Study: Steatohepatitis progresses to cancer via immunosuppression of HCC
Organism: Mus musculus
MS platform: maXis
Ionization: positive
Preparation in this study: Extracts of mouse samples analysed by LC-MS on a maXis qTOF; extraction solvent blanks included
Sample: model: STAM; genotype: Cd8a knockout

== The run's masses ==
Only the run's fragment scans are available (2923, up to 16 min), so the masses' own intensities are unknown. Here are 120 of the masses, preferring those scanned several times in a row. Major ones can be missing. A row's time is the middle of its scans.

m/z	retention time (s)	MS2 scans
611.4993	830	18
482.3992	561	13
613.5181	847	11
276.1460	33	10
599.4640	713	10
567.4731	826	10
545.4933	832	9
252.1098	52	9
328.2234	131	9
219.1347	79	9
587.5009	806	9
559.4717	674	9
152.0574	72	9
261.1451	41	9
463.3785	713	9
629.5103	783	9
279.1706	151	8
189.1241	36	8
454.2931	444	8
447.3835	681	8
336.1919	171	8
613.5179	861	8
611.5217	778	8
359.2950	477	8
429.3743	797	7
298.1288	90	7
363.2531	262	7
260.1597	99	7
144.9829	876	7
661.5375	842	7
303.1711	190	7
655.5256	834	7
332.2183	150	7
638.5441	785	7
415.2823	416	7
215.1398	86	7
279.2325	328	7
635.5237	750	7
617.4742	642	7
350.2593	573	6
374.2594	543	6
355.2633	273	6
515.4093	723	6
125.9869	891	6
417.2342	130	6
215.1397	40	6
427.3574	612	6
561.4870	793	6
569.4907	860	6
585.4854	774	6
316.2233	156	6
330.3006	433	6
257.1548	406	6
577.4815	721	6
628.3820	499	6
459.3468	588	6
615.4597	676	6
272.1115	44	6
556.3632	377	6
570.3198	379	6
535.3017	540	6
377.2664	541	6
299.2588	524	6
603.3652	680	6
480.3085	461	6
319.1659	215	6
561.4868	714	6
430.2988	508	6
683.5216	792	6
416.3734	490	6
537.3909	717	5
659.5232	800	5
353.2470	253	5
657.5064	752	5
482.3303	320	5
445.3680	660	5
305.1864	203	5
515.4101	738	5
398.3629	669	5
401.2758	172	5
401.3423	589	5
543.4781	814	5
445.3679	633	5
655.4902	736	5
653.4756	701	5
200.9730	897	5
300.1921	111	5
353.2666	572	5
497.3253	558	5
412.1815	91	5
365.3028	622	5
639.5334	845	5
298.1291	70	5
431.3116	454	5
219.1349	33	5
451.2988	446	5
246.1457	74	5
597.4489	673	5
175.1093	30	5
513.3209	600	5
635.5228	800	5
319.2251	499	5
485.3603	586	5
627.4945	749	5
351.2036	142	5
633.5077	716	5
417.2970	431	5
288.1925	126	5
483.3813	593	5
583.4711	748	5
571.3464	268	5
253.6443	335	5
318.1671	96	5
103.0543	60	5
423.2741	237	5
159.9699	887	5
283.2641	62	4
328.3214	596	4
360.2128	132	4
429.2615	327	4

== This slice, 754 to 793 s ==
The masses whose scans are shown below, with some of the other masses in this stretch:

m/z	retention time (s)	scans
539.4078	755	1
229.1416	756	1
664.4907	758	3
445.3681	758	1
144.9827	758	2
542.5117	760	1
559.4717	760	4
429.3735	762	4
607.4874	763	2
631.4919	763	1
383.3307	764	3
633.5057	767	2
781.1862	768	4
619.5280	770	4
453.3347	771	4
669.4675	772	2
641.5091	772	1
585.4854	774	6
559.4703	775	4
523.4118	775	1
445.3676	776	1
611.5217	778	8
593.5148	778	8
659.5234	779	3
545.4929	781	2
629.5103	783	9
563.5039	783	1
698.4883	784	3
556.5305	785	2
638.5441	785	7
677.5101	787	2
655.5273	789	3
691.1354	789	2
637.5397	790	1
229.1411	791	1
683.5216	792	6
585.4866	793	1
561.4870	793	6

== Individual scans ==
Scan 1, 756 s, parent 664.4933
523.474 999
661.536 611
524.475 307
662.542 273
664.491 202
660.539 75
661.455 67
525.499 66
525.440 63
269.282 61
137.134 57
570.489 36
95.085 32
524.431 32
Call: phosphatidylethanolamine; PE 30:0; C35H70NO8P; [M+H]+.

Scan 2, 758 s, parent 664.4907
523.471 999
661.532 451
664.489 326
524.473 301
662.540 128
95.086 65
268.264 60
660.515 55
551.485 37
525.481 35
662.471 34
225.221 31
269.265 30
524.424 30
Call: Lipid: PE 30:0 (C35H70NO8P, [M+H]+). Sum composition; the individual chains are not resolved.
Assigned peaks: 95.086: C7H11+ | 523.471: C33H63O4+ | 664.489: precursor

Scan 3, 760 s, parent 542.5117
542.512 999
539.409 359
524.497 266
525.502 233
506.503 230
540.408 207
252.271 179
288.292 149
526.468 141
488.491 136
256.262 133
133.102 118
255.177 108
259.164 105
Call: Best ion formula, uncertain: C33H68NO4+. This scan alone may not settle the call.

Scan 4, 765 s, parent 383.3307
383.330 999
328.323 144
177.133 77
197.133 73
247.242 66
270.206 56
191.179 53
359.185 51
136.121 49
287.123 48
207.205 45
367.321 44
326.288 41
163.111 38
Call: Best ion formula, uncertain: C27H43O+. This scan alone may not settle the call.

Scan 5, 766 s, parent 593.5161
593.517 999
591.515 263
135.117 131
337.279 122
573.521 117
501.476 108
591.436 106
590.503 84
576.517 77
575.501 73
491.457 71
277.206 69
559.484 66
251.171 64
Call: Low-mass fragments fit 135.117 C10H15+.

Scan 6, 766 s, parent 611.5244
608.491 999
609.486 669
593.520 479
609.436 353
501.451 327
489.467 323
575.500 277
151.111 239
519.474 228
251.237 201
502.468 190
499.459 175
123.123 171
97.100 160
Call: Best ion formula, uncertain: C37H71O6+. Some main peaks are unassigned, so the spectrum may be mixed.

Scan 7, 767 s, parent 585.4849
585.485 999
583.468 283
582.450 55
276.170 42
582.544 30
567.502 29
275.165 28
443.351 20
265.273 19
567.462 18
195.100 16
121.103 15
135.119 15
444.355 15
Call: Best ion formula, uncertain: C38H65O4+. This scan alone may not settle the call.

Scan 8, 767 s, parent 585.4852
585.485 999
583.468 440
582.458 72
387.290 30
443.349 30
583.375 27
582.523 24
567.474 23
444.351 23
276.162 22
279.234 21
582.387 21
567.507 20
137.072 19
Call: Best ion formula, uncertain: C38H65O4+. This scan alone may not settle the call.

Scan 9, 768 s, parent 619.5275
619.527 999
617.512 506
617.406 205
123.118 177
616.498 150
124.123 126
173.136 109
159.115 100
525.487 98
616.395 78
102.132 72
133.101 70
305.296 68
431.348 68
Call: Low-mass fragments fit 133.101 C10H13+.

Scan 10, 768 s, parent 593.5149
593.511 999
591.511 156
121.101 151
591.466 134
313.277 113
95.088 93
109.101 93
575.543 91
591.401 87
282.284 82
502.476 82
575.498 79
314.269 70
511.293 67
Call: Best ion formula, uncertain: C37H69O5+.

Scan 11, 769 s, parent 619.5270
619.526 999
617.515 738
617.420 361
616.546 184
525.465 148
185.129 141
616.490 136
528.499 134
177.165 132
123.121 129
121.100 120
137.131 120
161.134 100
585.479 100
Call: No confident match or formula.

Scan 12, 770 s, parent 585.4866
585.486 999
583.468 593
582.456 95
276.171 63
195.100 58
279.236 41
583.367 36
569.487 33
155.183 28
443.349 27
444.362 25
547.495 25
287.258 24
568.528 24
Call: Best ion formula, uncertain: C38H65O4+. This scan alone may not settle the call.

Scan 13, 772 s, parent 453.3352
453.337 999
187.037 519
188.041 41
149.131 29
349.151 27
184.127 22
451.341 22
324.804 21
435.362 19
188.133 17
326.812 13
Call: Best ion formula, uncertain: C30H45O3+. This scan alone may not settle the call.

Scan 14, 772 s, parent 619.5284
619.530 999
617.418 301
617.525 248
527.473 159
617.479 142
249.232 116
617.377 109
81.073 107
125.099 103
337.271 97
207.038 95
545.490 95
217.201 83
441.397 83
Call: Unknown.

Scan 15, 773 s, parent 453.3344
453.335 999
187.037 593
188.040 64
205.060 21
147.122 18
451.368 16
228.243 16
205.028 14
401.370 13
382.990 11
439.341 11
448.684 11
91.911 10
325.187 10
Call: Best ion formula, uncertain: C30H45O3+. This scan alone may not settle the call.

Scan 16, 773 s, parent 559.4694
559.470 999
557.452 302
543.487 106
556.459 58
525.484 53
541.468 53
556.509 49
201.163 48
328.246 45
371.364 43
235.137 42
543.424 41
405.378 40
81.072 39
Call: Best ion formula, uncertain: C36H63O4+. This scan alone may not settle the call.

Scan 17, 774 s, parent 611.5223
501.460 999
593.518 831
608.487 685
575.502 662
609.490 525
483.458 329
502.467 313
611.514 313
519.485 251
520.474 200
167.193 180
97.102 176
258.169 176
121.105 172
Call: Precursor loses 2 H2O to 575.502. Low-mass fragments fit 97.102 C7H13+.

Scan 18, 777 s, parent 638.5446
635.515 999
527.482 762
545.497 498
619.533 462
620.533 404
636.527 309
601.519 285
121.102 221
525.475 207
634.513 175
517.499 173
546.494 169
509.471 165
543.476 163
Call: Best ion formula, uncertain: C39H73O6+. What was isolated is the M+1 isotope of that ion.

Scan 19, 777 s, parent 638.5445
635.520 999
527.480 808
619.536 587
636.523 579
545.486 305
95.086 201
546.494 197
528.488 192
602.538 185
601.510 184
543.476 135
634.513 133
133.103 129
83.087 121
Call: Best ion formula, uncertain: C39H73O6+. What was isolated is the M+1 isotope of that ion.

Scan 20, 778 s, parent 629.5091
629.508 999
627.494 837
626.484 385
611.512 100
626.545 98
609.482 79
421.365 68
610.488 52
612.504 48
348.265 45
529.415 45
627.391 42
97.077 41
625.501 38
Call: Candidate ion formulas, none certain: C35H69N2O7+ 0.22.

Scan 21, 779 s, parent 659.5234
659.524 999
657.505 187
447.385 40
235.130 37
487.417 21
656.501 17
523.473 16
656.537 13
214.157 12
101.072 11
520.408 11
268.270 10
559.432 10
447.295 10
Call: Best ion formula, uncertain: C39H72NaO6+. Another ion of the same compound would help confirm this.

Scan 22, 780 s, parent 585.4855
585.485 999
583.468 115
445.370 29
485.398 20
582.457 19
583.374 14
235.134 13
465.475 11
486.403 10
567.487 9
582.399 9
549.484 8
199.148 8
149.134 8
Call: Best ion formula, uncertain: C38H65O4+. This scan alone may not settle the call.

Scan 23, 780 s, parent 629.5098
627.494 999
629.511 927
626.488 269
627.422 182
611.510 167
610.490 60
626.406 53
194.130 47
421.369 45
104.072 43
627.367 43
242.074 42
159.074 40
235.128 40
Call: Candidate ion formulas, none certain: C35H69N2O7+ 0.15.

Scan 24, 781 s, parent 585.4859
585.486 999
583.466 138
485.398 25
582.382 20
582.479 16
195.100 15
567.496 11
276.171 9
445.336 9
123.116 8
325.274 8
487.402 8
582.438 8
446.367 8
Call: Best ion formula, uncertain: C38H65O4+. This scan alone may not settle the call.

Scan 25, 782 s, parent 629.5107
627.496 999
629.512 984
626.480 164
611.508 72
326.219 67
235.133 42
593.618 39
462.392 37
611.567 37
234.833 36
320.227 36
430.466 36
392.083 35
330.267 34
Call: Candidate ion formulas, none certain: C35H69N2O7+ 0.17.

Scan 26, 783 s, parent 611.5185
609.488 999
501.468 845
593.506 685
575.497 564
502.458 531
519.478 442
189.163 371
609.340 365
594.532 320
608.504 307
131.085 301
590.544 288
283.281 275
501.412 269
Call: Precursor loses H2O to 593.506, 2 H2O to 575.497.

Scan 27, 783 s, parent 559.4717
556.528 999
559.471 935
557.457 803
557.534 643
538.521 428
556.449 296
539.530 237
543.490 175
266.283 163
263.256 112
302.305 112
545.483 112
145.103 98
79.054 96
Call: Best ion formula, uncertain: C36H63O4+. This scan alone may not settle the call. Some main peaks are unassigned, so the spectrum may be mixed.

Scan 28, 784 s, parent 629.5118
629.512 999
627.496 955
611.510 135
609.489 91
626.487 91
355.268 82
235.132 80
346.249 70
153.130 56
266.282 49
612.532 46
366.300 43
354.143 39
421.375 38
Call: Best ion formula, uncertain: C38H70NaO5+. Another ion of the same compound would help confirm this.

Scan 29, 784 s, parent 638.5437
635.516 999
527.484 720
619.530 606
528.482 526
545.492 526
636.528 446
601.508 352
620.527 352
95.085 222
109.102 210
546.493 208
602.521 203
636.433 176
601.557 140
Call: Best ion formula, uncertain: C39H73O6+. What was isolated is the M+1 isotope of that ion.

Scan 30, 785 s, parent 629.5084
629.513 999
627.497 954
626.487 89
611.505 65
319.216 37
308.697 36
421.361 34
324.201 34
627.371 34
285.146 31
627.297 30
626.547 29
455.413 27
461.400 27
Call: Best ion formula, uncertain: C38H70NaO5+.

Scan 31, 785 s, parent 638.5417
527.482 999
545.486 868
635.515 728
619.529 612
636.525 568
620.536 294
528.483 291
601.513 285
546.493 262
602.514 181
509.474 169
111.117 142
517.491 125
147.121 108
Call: Low-mass fragments fit 111.117 C8H15+.

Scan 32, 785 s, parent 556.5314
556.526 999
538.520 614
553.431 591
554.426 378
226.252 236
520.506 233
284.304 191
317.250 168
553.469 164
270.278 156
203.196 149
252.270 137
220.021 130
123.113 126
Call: Precursor loses H2O to 538.520.

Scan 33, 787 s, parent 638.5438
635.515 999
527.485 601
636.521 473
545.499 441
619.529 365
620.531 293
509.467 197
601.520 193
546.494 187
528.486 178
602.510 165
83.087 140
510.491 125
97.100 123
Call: Best ion formula, uncertain: C39H73O6+. What was isolated is the M+1 isotope of that ion.

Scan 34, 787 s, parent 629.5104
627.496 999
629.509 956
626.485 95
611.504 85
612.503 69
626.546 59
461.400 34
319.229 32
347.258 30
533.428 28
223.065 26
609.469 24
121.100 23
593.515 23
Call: Best ion formula, uncertain: C38H70NaO5+. Another ion of the same compound would help confirm this.

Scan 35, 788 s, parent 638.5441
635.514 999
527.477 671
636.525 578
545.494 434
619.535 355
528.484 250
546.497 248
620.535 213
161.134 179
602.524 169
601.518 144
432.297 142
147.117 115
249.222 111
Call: The ion is C39H73O6+. What was isolated is the M+1 isotope of that ion.

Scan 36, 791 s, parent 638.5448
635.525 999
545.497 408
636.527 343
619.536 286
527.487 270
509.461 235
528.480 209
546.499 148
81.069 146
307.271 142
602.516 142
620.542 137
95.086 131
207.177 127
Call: Best ion formula, uncertain: C39H73O6+. What was isolated is the M+1 isotope of that ion.

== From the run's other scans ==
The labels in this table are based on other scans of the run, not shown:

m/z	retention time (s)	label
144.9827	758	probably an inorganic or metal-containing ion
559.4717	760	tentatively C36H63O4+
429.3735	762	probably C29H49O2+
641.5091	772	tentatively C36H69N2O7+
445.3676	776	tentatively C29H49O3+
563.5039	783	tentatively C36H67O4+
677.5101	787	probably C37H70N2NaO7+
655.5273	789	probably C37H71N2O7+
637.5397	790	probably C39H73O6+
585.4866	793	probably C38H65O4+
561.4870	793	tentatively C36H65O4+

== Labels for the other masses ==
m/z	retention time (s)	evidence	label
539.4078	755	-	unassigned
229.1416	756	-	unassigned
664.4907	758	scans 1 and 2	PE 30:0, C35H70NO8P [M+H]+
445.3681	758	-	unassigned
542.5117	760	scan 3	tentatively C33H68NO4+
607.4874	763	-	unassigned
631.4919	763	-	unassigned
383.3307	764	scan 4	tentatively C27H43O+
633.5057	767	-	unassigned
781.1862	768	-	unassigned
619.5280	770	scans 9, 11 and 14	unassigned
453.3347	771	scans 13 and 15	tentatively C30H45O3+
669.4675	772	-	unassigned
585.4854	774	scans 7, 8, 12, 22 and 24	tentatively C38H65O4+
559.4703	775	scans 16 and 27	tentatively C36H63O4+
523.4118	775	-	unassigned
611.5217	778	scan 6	tentatively C37H71O6+ (the spectrum may be mixed)
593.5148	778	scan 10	tentatively C37H69O5+
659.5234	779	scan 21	tentatively C39H72NaO6+
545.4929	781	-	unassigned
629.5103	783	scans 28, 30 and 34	tentatively C38H70NaO5+
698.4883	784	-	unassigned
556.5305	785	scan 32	unassigned
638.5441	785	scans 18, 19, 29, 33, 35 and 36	perhaps an isotope peak of C39H73O6+
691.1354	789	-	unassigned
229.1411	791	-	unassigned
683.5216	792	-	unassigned